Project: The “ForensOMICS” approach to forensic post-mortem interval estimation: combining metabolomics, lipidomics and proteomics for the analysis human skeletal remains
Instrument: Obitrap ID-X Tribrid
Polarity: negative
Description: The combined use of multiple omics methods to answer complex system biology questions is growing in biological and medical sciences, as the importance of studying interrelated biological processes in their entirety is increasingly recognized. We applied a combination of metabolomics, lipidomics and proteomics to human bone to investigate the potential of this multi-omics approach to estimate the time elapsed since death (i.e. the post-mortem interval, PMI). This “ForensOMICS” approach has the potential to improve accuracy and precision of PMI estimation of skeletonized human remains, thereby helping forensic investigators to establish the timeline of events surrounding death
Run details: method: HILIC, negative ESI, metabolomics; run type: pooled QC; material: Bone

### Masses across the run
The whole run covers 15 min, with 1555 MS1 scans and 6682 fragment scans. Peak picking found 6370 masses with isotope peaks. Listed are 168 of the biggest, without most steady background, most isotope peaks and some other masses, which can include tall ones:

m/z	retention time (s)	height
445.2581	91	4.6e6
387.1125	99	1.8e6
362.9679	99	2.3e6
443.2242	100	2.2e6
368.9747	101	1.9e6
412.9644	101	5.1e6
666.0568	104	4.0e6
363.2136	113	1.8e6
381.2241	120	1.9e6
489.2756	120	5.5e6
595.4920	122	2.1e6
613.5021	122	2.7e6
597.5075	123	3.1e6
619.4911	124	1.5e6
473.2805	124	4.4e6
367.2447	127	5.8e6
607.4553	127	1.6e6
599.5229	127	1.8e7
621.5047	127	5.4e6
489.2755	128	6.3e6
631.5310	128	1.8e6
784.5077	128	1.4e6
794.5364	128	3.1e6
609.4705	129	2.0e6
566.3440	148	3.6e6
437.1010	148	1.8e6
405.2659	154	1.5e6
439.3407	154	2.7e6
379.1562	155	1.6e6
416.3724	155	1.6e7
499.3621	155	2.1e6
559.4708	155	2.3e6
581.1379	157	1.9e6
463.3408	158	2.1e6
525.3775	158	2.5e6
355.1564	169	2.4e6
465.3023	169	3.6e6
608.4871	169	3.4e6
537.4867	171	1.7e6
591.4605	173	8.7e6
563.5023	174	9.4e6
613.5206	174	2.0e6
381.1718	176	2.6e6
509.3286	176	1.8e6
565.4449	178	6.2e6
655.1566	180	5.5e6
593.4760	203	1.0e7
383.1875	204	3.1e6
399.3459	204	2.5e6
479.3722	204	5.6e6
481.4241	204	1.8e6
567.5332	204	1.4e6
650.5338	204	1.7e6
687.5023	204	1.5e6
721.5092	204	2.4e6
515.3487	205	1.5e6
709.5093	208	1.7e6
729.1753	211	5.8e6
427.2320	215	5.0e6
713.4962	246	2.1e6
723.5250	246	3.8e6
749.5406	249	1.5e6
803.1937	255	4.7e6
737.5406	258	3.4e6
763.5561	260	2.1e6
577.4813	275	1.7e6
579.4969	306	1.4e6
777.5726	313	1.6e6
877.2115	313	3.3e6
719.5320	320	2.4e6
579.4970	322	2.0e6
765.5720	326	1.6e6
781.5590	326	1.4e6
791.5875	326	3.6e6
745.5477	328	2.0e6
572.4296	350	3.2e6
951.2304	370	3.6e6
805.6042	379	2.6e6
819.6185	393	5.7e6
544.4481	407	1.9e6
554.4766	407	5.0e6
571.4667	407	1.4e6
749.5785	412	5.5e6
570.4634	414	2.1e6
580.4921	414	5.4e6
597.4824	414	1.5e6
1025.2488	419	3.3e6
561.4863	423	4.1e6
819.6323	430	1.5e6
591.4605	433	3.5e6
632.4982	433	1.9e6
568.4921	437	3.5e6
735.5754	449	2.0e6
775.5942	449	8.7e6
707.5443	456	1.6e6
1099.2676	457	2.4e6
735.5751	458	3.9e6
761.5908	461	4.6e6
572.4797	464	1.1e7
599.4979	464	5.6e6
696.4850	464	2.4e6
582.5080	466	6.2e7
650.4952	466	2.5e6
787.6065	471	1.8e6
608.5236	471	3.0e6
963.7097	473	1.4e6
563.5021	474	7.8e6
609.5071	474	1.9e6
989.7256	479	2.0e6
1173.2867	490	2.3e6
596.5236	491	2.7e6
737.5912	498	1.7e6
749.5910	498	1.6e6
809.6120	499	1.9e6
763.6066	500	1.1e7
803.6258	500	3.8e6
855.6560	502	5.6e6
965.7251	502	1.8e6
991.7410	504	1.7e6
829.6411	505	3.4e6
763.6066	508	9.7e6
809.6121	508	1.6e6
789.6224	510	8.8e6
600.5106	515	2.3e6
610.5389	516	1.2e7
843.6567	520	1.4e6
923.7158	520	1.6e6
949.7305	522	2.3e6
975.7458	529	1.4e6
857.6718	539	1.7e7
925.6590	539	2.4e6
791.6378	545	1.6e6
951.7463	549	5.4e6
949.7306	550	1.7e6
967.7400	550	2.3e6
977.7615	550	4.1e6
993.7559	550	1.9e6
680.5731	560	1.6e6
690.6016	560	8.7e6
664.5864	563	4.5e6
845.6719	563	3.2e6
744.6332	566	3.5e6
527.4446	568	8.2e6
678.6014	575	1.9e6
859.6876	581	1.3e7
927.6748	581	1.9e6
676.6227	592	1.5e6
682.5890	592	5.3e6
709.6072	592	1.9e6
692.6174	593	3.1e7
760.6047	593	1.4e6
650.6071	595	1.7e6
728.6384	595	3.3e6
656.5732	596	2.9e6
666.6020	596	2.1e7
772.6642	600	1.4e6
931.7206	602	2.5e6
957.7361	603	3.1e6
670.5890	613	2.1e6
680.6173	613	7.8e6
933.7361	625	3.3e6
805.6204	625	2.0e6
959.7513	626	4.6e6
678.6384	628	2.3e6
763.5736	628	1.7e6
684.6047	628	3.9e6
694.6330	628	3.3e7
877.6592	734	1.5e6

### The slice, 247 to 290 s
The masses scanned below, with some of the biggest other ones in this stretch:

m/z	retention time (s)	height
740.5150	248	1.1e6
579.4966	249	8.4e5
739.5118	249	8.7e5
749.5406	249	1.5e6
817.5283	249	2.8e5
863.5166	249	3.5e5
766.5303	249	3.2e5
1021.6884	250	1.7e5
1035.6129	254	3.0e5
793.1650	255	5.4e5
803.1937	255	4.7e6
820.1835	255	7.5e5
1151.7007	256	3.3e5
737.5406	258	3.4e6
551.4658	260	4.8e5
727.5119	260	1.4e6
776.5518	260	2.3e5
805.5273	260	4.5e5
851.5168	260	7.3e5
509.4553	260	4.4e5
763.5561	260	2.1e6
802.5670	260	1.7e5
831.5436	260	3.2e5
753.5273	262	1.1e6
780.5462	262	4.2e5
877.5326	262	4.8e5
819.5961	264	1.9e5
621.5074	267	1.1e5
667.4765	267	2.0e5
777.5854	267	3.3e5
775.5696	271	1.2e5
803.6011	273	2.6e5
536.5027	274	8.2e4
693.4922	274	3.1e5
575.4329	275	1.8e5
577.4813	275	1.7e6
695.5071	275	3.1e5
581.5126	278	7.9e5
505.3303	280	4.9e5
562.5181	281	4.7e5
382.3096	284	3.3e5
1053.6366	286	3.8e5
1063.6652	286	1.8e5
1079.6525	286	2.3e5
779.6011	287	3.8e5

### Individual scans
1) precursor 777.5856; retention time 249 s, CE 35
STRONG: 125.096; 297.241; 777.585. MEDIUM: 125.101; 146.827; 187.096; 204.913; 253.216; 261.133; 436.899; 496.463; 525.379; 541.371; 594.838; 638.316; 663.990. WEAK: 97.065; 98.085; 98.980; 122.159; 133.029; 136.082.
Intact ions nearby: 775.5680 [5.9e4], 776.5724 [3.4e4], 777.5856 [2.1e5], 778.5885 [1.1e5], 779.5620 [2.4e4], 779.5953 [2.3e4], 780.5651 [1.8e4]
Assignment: Tentative composition C46H81O9-.
Annotated peaks: 97.065: C6H9O-; 125.096: C8H13O-; 133.029: C8H5O2-; 187.096: C9H15O4-; 253.216: C16H29O2-; 261.133: C12H21O6-; 297.241: C18H33O3-; 525.379: C30H53O7-; 541.371: C30H53O8-; 777.585: precursor

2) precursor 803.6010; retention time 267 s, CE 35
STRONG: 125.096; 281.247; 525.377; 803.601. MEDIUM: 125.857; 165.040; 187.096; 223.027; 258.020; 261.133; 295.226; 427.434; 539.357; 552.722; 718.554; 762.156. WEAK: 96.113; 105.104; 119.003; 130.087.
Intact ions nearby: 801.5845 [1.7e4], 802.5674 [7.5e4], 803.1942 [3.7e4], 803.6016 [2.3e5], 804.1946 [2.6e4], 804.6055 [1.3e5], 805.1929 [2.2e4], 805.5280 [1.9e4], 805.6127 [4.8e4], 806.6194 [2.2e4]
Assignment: Tentative composition C48H83O9-.
Annotated peaks: 125.096: C8H13O-; 165.040: C5H9O6-; 187.096: C9H15O4-; 261.133: C12H21O6-; 281.247: C18H33O2-; 295.226: C18H31O3-; 525.377: C30H53O7-; 539.357: C30H51O8-; 803.601: precursor

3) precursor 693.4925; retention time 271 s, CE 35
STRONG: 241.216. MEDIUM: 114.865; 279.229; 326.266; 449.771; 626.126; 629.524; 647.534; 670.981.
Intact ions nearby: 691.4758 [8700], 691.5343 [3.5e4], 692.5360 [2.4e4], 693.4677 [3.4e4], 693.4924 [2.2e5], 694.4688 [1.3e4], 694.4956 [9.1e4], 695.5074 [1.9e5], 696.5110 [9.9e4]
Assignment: Tentative composition C38H68F3O7-. This ion alone may not settle the call.

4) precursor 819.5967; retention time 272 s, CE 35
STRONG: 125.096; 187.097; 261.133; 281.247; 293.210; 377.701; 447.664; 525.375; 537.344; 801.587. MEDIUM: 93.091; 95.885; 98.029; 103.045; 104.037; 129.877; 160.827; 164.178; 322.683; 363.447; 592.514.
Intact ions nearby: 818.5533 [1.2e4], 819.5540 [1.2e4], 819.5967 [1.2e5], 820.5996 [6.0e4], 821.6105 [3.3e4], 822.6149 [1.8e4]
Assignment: Tentative composition C48H83O10-.
Annotated peaks: 125.096: C8H13O-; 187.097: C9H15O4-; 261.133: C12H21O6-; 281.247: C18H33O2-; 293.210: C18H29O3-; 525.375: C30H53O7-; 537.344: C30H49O8-; 801.587: C48H81O9- (H2O lost)

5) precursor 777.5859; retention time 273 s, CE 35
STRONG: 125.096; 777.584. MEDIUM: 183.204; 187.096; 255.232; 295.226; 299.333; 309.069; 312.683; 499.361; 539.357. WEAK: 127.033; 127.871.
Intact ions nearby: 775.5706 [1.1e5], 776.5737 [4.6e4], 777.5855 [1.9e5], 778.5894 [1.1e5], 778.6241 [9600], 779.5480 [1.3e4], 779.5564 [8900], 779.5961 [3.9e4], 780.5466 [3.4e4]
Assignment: Tentative composition C46H81O9-.
Annotated peaks: 125.096: C8H13O-; 187.096: C9H15O4-; 255.232: C16H31O2-; 295.226: C18H31O3-; 299.333: C20H43O-; 499.361: C28H51O7-; 539.357: C30H51O8-; 777.584: precursor

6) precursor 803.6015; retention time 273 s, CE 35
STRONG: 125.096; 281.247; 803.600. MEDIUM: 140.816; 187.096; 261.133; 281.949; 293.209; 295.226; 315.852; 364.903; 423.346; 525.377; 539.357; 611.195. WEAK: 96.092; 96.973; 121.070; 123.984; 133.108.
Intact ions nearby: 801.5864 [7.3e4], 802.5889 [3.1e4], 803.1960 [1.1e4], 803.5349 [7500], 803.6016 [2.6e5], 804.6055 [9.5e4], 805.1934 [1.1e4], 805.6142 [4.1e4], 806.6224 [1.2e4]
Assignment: Tentative composition C48H83O9-.
Annotated peaks: 125.096: C8H13O-; 187.096: C9H15O4-; 261.133: C12H21O6-; 281.247: C18H33O2-; 293.209: C18H29O3-; 295.226: C18H31O3-; 423.346: C26H47O4-; 525.377: C30H53O7-; 539.357: C30H51O8-; 803.600: precursor

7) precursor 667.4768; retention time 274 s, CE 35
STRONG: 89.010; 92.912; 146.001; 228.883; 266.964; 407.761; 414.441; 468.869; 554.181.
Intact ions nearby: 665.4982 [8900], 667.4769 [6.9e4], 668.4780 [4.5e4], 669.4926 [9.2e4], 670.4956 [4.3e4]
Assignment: Tentative composition C38H67O9-. This ion alone may not settle the call. Much of the strong signal is not assigned to this ion.

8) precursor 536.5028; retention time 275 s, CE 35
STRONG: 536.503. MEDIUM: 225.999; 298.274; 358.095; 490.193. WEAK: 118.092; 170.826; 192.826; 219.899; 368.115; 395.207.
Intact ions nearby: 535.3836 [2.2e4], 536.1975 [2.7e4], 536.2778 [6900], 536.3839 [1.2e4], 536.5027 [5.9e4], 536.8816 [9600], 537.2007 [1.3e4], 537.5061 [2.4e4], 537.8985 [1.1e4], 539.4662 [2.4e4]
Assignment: C34H66NO3-; most likely C34H67NO3 as [M-H]-. No structure assigned.

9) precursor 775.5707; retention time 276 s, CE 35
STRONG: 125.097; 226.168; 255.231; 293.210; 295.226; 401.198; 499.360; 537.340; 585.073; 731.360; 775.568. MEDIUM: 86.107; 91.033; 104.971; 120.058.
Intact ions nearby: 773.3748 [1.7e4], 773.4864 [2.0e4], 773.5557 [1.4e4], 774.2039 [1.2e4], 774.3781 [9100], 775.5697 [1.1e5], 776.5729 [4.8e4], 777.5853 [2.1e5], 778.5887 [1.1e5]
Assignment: C46H79O9-; most likely C46H80O9 as [M-H]-. No structure assigned. A better scan would help confirm this. (p = 0.82).
Annotated peaks: 125.097: C8H13O-; 255.231: C16H31O2-; 293.210: C18H29O3-; 295.226: C18H31O3-; 401.198: C23H29O6-; 499.360: C28H51O7-; 537.340: C30H49O8-; 775.568: precursor

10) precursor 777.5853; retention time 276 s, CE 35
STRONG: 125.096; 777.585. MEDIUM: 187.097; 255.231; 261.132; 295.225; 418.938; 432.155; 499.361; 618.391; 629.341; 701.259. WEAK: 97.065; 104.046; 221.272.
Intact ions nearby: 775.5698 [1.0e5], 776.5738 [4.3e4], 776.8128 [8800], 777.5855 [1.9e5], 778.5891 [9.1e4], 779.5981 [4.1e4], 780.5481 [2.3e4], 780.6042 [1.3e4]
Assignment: Tentative composition C46H81O9-.
Annotated peaks: 97.065: C6H9O-; 125.096: C8H13O-; 187.097: C9H15O4-; 255.231: C16H31O2-; 261.132: C12H21O6-; 295.225: C18H31O3-; 499.361: C28H51O7-; 777.585: precursor

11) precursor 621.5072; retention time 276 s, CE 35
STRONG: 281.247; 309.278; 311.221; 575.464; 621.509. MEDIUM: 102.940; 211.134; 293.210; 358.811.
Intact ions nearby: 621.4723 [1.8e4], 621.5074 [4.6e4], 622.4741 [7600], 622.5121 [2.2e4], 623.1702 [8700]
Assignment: Tentative composition C38H69O6-. (p = 0.55).
Annotated peaks: 211.134: C12H19O3-; 281.247: C18H33O2-; 293.210: C18H29O3-; 309.278: C20H37O2-; 311.221: C18H31O4-; 575.464: C36H63O5- (C2H6O lost); 621.509: precursor

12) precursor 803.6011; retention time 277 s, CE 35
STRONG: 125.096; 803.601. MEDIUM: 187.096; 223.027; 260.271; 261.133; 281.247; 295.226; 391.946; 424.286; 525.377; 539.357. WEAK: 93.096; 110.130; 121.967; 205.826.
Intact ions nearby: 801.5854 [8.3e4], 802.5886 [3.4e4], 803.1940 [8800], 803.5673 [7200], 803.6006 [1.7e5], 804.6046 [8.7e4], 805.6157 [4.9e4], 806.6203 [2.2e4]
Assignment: Tentative composition C48H83O9-.
Annotated peaks: 125.096: C8H13O-; 187.096: C9H15O4-; 261.133: C12H21O6-; 281.247: C18H33O2-; 295.226: C18H31O3-; 525.377: C30H53O7-; 539.357: C30H51O8-; 803.601: precursor

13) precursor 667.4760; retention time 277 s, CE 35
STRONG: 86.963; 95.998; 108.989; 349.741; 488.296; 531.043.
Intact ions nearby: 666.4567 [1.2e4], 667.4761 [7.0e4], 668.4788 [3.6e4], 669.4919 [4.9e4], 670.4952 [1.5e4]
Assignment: Tentative composition C38H67O9-. This ion alone may not settle the call. Much of the strong signal is not assigned to this ion.

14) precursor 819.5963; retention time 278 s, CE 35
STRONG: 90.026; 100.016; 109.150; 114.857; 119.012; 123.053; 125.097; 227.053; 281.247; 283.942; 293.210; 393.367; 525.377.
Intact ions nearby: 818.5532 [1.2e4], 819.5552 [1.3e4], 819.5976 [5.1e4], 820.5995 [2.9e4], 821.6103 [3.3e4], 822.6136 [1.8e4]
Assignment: Ion formula C48H83O10-; adduct and structure open. A better scan would help confirm this.

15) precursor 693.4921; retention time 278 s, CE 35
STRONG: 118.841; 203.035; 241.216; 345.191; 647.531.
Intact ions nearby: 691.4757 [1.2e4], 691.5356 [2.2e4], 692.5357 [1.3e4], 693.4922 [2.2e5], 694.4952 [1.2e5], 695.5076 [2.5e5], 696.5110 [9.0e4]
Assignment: C38H68F3O7-; most likely C36H68O5 as [M+CF3COO]-. No structure assigned. (p = 0.75). Likely class: Fatty Acyls. This ion alone may not settle the call.
Annotated peaks: 241.216: C15H29O2-

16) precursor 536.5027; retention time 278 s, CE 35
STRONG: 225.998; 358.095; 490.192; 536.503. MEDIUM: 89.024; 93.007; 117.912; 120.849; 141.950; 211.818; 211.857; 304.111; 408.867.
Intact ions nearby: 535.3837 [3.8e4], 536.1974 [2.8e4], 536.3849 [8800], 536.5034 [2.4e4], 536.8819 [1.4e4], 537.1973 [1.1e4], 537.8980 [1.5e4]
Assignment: Tentative composition C34H66NO3-. A better scan would help confirm this. Much of the strong signal is not assigned to this ion. The spectrum may be mixed.

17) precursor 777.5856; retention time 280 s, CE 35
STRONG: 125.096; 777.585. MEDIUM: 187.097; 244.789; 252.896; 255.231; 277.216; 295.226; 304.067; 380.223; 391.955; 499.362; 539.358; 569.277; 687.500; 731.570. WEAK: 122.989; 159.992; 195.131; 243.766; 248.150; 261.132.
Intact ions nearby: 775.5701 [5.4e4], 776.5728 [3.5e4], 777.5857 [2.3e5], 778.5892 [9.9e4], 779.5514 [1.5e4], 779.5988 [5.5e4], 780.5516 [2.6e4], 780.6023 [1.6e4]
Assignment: Tentative composition C46H81O9-.
Annotated peaks: 125.096: C8H13O-; 187.097: C9H15O4-; 255.231: C16H31O2-; 261.132: C12H21O6-; 277.216: C18H29O2-; 295.226: C18H31O3-; 499.362: C28H51O7-; 539.358: C30H51O8-; 777.585: precursor

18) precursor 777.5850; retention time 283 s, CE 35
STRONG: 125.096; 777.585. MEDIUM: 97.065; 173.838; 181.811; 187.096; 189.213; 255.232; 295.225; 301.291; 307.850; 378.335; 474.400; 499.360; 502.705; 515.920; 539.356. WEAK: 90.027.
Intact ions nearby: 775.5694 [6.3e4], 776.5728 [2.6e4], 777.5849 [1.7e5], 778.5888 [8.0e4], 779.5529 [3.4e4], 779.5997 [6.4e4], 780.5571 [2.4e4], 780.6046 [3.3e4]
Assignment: Tentative composition C46H81O9-.
Annotated peaks: 97.065: C6H9O-; 125.096: C8H13O-; 187.096: C9H15O4-; 255.232: C16H31O2-; 295.225: C18H31O3-; 301.291: C22H37-; 499.360: C28H51O7-; 539.356: C30H51O8-; 777.585: precursor

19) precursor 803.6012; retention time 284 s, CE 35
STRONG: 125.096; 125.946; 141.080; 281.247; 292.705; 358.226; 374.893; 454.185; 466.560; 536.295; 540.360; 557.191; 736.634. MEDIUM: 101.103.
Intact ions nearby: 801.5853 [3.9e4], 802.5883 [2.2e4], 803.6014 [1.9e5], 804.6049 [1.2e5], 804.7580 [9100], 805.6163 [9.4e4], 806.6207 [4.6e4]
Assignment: Ion formula C48H83O9-; adduct and structure open. A better scan would help confirm this. Much of the strong signal is not assigned to this ion.

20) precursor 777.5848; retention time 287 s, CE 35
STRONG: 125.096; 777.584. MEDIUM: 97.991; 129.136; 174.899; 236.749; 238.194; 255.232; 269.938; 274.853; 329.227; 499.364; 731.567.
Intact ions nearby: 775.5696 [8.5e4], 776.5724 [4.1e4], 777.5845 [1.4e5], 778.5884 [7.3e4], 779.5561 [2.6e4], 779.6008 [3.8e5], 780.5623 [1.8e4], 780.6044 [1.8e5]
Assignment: Tentative composition C46H81O9-.
Annotated peaks: 125.096: C8H13O-; 255.232: C16H31O2-; 329.227: C25H29-; 499.364: C28H51O7-; 777.584: precursor

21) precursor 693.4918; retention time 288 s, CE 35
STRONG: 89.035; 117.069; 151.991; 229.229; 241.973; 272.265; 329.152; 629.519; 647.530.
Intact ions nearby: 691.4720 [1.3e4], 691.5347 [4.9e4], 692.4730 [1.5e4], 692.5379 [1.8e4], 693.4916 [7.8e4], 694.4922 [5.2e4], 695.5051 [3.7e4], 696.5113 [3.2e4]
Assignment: Tentative composition C38H68F3O7-. This ion alone may not settle the call. Much of the strong signal is not assigned to this ion.

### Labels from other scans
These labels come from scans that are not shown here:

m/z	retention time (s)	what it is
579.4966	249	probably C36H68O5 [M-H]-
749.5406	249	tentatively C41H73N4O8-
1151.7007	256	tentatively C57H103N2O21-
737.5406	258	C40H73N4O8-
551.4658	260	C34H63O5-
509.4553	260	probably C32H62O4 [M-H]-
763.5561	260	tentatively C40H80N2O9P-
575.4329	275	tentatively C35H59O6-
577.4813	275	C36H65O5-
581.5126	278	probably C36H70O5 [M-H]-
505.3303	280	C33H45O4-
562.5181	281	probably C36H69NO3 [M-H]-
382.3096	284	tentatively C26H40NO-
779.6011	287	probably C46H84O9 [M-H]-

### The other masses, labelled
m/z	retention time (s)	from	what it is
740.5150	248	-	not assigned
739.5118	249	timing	probably [M+Cl]- of the molecule that gives 749.5406 (tentatively C40H72N4O6)
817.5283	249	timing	probably [M+HCOO+HCOONa]- of the molecule that gives 749.5406 (tentatively C40H72N4O6)
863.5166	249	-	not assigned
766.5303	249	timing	probably [M+NO3]- of the molecule that gives 749.5406 (tentatively C40H72N4O6)
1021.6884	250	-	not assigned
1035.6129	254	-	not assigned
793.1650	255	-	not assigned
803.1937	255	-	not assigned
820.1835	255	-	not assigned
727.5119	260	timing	probably [M+Cl]- of the molecule that gives 737.5406 (C39H72N4O6)
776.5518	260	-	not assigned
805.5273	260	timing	probably [M+HCOO+HCOONa]- of the molecule that gives 737.5406 (C39H72N4O6)
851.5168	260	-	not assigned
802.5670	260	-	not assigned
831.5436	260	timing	probably [M+HCOO+HCOONa]- of the molecule that gives 763.5561 (tentatively C39H79N2O7P)
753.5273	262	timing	probably [M+Cl]- of the molecule that gives 763.5561 (tentatively C39H79N2O7P)
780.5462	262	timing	probably [M+NO3]- of the molecule that gives 763.5561 (tentatively C39H79N2O7P)
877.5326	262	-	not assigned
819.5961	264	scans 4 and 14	tentatively C48H83O10-
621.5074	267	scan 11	tentatively C38H69O6-
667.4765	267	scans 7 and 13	tentatively C38H67O9- (the spectrum may be mixed)
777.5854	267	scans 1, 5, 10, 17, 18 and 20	tentatively C46H81O9-
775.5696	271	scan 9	probably C46H80O9 [M-H]-
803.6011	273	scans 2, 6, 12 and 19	tentatively C48H83O9-
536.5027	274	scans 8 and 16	probably C34H67NO3 [M-H]-
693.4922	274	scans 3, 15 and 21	probably C36H68O5 [M+CF3COO]-
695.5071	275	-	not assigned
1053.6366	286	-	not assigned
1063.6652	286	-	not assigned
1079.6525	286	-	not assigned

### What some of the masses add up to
- At 249 s, 4 masses probably come from one molecule, C40H72N4O6: 749.5406 [M+HCOO]-, 739.5118 [M+Cl]-, 766.5303 [M+NO3]- and 817.5283 [M+HCOO+HCOONa]-.
- At 258 s, 3 masses probably come from one molecule, C39H72N4O6: 737.5406 [M+HCOO]-, 727.5119 [M+Cl]- and 805.5273 [M+HCOO+HCOONa]-.
- At 260 s, 4 masses probably come from one molecule, C39H79N2O7P: 763.5561 [M+HCOO]-, 753.5273 [M+Cl]-, 780.5462 [M+NO3]- and 831.5436 [M+HCOO+HCOONa]-.